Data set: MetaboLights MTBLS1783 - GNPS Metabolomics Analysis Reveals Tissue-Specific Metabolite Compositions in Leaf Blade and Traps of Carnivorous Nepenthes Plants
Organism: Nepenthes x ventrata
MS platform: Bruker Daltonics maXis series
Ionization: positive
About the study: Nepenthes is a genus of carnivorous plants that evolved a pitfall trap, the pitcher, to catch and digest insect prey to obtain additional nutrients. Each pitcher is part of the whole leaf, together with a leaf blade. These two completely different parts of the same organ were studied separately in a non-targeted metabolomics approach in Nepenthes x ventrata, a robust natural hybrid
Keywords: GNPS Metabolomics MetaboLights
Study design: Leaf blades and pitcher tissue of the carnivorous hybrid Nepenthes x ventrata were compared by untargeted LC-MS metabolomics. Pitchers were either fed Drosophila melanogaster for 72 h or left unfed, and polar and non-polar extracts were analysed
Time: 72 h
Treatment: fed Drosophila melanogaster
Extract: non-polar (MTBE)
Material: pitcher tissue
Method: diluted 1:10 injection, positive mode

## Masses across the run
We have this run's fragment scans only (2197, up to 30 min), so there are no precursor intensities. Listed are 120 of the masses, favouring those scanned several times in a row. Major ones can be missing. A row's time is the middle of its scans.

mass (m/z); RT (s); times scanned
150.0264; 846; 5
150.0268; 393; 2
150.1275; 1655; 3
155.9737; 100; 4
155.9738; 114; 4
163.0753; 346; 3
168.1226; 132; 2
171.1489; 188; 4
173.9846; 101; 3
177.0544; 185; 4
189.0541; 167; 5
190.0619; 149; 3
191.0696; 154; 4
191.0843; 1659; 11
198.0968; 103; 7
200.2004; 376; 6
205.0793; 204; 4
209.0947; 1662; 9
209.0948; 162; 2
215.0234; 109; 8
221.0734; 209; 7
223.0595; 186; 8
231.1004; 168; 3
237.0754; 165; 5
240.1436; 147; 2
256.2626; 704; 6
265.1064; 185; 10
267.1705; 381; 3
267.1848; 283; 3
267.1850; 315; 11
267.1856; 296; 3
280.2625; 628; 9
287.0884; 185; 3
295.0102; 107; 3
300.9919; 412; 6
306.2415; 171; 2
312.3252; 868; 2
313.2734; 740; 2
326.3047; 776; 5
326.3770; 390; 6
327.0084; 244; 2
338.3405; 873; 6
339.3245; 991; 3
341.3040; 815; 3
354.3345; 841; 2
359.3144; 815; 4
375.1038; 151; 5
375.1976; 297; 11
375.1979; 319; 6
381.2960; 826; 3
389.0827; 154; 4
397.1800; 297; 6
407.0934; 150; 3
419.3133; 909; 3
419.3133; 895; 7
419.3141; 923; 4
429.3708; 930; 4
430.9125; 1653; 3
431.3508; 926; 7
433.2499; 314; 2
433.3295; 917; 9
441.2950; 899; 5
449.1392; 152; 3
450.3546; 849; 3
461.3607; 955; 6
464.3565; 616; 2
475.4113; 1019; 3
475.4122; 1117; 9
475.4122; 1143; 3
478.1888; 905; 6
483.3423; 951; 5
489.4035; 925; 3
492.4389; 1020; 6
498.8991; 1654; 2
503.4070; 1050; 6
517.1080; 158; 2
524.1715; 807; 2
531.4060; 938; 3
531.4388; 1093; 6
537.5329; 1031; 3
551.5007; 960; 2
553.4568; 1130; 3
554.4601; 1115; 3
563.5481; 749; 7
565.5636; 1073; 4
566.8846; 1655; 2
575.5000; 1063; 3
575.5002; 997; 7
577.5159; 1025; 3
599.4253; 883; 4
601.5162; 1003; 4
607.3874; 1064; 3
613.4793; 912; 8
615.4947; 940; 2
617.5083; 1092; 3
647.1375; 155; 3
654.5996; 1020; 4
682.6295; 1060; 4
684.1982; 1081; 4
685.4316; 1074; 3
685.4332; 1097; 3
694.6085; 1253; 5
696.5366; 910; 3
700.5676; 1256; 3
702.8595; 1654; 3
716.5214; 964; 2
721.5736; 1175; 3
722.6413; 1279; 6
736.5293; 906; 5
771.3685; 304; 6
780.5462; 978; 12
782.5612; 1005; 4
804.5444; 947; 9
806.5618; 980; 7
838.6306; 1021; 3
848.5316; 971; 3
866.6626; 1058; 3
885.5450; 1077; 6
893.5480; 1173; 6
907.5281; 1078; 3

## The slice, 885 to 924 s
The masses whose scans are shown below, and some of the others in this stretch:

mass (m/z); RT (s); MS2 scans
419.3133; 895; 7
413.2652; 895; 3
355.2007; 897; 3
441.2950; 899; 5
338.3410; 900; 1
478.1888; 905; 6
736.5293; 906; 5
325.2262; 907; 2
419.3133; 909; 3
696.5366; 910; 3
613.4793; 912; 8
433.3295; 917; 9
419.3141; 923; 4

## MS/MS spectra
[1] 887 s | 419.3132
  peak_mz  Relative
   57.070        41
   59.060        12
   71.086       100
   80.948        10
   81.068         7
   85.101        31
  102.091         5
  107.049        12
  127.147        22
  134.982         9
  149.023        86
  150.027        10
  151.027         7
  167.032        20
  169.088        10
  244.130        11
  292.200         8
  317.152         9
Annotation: Likely formula C26H42O4 ([M+H]+, ion C26H43O4+). A better scan would help confirm this.

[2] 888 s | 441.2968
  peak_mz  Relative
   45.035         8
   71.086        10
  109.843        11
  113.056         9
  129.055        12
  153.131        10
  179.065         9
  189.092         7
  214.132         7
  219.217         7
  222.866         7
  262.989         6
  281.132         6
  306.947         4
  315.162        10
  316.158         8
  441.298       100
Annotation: Comes out with scan 1, and together they fit one molecule, C26H42O4, as [M+H]+ there and [M+Na]+ here. The ion is then C26H42NaO4+.

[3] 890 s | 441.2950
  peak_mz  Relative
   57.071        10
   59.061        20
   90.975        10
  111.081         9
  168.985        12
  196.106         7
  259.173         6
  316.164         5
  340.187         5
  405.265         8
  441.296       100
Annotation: Comes out with scan 1, and the two masses fit one molecule, C26H42O4, as [M+H]+ there and [M+Na]+ here. The ion is then C26H42NaO4+.

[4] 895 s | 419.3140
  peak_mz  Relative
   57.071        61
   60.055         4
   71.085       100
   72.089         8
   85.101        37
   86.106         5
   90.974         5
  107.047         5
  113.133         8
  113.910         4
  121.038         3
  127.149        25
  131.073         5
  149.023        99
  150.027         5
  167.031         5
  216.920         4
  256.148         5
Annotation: Likely formula C26H42O4 ([M+H]+, ion C26H43O4+). A better scan would help confirm this.

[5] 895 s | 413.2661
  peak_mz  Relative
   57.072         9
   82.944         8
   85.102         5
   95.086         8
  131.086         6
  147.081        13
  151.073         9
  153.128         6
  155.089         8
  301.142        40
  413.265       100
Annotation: The ion is C24H38NaO4+. A better scan would help confirm this.

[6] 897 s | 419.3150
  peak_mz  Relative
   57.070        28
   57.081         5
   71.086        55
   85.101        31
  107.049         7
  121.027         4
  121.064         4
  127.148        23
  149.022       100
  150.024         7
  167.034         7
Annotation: Fragments: 149.022 C8H5O3+, 85.101 C6H13+, 71.086 C5H11+, 57.070 C4H9+. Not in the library, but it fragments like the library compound (CC(CC(=O)OCC=CCO)C1CCC2C3CCC4CC(O)CCC4(C)C3CCC12C) offset by -14.0157 = -CH2. That gives C26H42O4 ([M+H]+). Likely change: one CH2 fewer (demethylated form or lower homolog). The formula is firmer than the structure.

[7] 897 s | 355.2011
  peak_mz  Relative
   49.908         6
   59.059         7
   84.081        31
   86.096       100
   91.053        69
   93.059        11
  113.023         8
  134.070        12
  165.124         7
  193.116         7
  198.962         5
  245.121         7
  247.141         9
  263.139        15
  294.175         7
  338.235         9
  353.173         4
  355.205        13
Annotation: Ion formula probably C21H27N2O3+. A better scan would help confirm this.

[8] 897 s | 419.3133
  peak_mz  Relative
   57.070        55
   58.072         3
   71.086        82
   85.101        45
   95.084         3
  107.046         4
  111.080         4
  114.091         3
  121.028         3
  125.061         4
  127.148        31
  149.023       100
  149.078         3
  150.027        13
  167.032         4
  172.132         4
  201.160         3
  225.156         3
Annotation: Fragment formulas: 149.023 C8H5O3+, 71.086 C5H11+. Ion C26H43O4+; neutral C26H42O4, RDBE 6; structure open.

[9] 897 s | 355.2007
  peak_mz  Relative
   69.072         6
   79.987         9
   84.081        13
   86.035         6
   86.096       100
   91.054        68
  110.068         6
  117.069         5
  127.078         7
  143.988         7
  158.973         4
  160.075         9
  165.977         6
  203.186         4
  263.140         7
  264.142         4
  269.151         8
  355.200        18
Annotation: The ion is C21H27N2O3+. A better scan would help confirm this.

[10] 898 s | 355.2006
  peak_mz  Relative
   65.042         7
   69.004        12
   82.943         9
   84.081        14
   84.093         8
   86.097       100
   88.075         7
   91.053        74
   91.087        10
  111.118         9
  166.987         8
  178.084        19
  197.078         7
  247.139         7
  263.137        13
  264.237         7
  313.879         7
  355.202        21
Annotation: The ion is C21H27N2O3+. A better scan would help confirm this.

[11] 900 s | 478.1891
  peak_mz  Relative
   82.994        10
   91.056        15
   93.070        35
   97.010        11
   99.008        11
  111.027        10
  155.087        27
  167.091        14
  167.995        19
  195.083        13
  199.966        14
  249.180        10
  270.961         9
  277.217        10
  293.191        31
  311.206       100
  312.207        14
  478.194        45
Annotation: Fragments with one fitting formula: 99.008 C4H3O3+, 93.070 C7H9+.

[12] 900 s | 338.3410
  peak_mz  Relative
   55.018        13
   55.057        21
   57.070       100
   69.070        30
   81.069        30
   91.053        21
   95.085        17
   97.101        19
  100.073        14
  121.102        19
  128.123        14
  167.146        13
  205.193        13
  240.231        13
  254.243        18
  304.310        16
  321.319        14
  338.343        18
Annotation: Assigned product ions: 81.069 C6H9+, 69.070 C5H9+, 57.070 C4H9+. The ion is C22H44NO+.

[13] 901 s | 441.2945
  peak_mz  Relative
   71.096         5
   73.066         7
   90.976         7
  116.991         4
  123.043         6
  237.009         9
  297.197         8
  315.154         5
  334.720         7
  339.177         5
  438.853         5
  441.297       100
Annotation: This mass peaks at the same time as that of scan 1, and together they fit one molecule, C26H42O4, as [M+H]+ there and [M+Na]+ here. That would make the ion C26H42NaO4+.

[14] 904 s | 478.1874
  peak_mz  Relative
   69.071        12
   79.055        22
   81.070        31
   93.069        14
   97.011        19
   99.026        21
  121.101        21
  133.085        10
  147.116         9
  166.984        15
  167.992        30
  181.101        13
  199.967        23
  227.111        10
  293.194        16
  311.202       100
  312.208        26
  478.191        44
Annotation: Fragments with one fitting formula: 121.101 C9H13+, 93.069 C7H9+, 81.070 C6H9+, 79.055 C6H7+, 69.071 C5H9+. Formula candidates: C24H32NO7S+ 0.29.

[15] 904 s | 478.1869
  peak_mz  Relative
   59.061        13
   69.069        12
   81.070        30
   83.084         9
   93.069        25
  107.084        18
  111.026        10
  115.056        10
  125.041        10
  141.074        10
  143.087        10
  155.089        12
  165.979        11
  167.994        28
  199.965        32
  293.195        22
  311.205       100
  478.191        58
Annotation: Fragments with one fitting formula: 93.069 C7H9+, 83.084 C6H11+, 81.070 C6H9+, 69.069 C5H9+, 59.061 C2H7N2+.

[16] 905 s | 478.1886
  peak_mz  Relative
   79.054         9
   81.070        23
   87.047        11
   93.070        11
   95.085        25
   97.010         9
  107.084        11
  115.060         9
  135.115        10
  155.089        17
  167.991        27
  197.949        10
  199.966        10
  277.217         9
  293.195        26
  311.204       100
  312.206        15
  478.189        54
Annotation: Fragments with one fitting formula: 107.084 C8H11+, 95.085 C7H11+, 93.070 C7H9+, 81.070 C6H9+, 79.054 C6H7+.

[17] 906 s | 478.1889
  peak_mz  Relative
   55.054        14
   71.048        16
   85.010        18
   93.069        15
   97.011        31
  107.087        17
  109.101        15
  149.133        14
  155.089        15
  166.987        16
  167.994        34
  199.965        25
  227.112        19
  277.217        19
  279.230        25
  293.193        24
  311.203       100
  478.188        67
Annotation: Fragments with one fitting formula: 109.101 C8H13+, 55.054 C4H7+.

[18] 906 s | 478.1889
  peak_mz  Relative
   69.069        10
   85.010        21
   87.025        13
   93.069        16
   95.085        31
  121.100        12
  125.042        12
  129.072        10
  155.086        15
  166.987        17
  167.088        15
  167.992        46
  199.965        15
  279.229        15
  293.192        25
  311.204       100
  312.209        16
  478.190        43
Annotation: Fragments with one fitting formula: 121.100 C9H13+, 95.085 C7H11+, 93.069 C7H9+, 69.069 C5H9+.

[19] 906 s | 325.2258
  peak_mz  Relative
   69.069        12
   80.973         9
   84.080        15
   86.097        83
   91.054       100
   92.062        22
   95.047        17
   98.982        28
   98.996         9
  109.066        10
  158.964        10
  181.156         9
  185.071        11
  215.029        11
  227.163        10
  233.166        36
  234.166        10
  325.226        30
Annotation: Fragment formulas: 91.054 C7H7+, 86.097 C5H12N+, 84.080 C5H10N+, 69.069 C5H9+. [M]+ of C21H29N2O, probably Denatonium, CC[N+](CC)(CC(=O)Nc1c(C)cccc1C)Cc1ccccc1.
Ranked candidates for C21H29N2O [M]+:
- Denatonium, CC[N+](CC)(CC(=O)Nc1c(C)cccc1C)Cc1ccccc1: 0.86
- something else: 0.14

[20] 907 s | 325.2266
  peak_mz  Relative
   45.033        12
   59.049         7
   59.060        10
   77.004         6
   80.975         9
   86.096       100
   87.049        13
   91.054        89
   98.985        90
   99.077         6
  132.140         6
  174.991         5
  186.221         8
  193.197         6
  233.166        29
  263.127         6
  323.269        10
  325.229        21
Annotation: Assigned ions: 91.054 C7H7+, 86.096 C5H12N+. [M]+ of C21H29N2O, probably Denatonium, CC[N+](CC)(CC(=O)Nc1c(C)cccc1C)Cc1ccccc1.
Ranked candidates for C21H29N2O [M]+:
- Denatonium, CC[N+](CC)(CC(=O)Nc1c(C)cccc1C)Cc1ccccc1: 0.87
- something else: 0.13

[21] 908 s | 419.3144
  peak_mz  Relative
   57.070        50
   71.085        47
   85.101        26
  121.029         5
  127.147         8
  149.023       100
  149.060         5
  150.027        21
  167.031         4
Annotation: Assigned product ions: 149.023 C8H5O3+, 71.085 C5H11+, 57.070 C4H9+. Neutral formula C26H42O4 ([M+H]+); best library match Diisononyl phthalate, SMILES CC(C)CCCCCCOC(=O)c1ccccc1C(=O)OCCCCCCC(C)C. Stereochemistry is not determined.

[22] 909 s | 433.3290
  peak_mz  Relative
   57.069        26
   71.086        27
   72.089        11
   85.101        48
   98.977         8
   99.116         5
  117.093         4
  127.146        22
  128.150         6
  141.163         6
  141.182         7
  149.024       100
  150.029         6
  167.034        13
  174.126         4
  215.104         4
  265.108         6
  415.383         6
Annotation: Assigned ions: 149.024 C8H5O3+, 85.101 C6H13+, 71.086 C5H11+. Likely formula C27H44O4 ([M+H]+, ion C27H45O4+).
Ranked candidates for C27H44O4 [M+H]+:
- CC(C)CCCCCCCOC(=O)c1ccccc1C(=O)OCCCCCCC(C)C: 0.14
- 2-O-decyl 1-O-nonyl benzene-1,2-dicarboxylate, CCCCCCCCCCOC(=O)c1ccccc1C(=O)OCCCCCCCCC: 0.09
- something else: 0.77

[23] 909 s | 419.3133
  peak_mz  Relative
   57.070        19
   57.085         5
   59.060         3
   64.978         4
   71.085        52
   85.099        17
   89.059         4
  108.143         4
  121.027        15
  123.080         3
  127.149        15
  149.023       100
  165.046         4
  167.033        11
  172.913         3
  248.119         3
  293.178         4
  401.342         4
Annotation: Fragments with one fitting formula: 71.085 C5H11+, 57.070 C4H9+. Formula candidates: C26H43O4+ 0.73. If right, neutral C26H42O4, [M+H]+. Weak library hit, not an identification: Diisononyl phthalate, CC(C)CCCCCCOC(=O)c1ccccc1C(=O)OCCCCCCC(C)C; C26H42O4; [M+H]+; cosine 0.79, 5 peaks.

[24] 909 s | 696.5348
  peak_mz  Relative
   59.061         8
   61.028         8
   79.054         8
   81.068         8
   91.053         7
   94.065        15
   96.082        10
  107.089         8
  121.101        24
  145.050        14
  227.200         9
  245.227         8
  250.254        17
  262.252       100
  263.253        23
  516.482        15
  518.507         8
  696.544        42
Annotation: Assigned ions: 262.252 C18H32N+, 145.050 C6H9O4+, 121.101 C9H13+, 94.065 C6H8N+. Probably HexCer 34:3;O2, C40H73NO8, as [M+H]+.

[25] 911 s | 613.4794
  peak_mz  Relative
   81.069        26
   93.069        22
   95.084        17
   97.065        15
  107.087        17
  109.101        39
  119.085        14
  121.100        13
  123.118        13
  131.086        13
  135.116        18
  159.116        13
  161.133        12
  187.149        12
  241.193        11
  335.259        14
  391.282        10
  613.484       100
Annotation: Fragment formulas: 135.116 C10H15+, 109.101 C8H13+, 81.069 C6H9+. The ion is C39H65O5+.

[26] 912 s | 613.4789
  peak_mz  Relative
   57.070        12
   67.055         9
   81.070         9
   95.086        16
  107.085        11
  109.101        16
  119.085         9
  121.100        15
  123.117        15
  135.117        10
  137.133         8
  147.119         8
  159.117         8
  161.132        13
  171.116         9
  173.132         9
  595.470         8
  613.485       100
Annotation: Assigned ions: 123.117 C9H15+, 121.100 C9H13+, 109.101 C8H13+, 95.086 C7H11+. The ion is C39H65O5+.

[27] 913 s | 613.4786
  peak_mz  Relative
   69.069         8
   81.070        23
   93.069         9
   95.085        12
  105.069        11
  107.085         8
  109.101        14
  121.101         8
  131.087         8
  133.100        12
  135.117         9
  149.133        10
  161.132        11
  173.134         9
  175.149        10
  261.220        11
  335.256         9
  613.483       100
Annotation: Assigned product ions: 109.101 C8H13+, 81.070 C6H9+. Likely formula C39H64O5 ([M+H]+, ion C39H65O5+).

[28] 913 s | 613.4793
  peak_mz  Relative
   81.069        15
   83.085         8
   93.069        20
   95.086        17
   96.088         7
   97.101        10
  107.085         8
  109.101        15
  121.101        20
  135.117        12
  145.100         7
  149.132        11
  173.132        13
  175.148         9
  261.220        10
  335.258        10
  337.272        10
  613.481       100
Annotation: Assigned ions: 121.101 C9H13+, 109.101 C8H13+, 95.086 C7H11+, 93.069 C7H9+. The ion is C39H65O5+. Class: Glycerolipids.

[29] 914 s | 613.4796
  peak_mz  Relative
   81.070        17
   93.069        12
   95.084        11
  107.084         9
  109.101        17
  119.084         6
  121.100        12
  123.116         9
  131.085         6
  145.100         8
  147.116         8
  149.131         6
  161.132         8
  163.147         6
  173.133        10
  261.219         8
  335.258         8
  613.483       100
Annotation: Fragments: 121.100 C9H13+, 109.101 C8H13+, 93.069 C7H9+, 81.070 C6H9+. The ion is C39H65O5+.

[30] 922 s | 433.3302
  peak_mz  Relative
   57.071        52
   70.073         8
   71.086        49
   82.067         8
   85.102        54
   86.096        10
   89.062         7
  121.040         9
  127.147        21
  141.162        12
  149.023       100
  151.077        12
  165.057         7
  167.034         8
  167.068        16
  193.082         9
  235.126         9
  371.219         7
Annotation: Assigned product ions: 149.023 C8H5O3+, 141.162 C10H21+, 127.147 C9H19+, 85.102 C6H13+, 71.086 C5H11+, 57.071 C4H9+. Likely formula C27H44O4 ([M+H]+, ion C27H45O4+).
Ranked candidates for C27H44O4 [M+H]+:
- CC(CCCOC(=O)c1ccccc1C(=O)OCCC(C)CC(C)(C)C)CC(C)(C)C (in silico): 0.08
- CCCCCCCCCCOC(=O)c1ccccc1C(=O)OCCC(C)CC(C)(C)C: 0.06
- CC(C)CCCCCCC(CCC(C)CC(C)(C)C)OC(=O)c1ccccc1C(=O)O: 0.04
- something else: 0.82

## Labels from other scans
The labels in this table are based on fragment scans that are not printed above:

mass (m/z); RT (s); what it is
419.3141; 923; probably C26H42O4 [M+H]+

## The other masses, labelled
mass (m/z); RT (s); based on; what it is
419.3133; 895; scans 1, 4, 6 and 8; probably C26H42O4 [M+H]+
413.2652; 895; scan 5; probably C24H38NaO4+
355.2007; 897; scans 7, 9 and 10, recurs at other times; tentatively C21H27N2O3+ (perhaps background, or a peak's tail)
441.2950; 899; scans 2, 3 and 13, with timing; probably [M+Na]+ of the molecule that gives 419.3133 (C26H42O4)
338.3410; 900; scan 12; C22H44NO+
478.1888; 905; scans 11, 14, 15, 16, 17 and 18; not assigned
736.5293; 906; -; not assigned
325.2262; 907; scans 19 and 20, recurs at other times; likely Denatonium, C21H29N2O [M]+, usually a lab contaminant (perhaps background, or a peak's tail)
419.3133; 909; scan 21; putatively Diisononyl phthalate or an isomer, C26H42O4 [M+H]+, usually a lab contaminant
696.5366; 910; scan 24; likely HexCer 34:3;O2, C40H73NO8 [M+H]+
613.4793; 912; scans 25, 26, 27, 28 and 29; probably C39H64O5 [M+H]+
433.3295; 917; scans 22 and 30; probably C27H44O4 [M+H]+

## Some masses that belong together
- At 895 s, 2 masses probably come from one molecule, C26H42O4: 419.3133 [M+H]+ and 441.2950 [M+Na]+.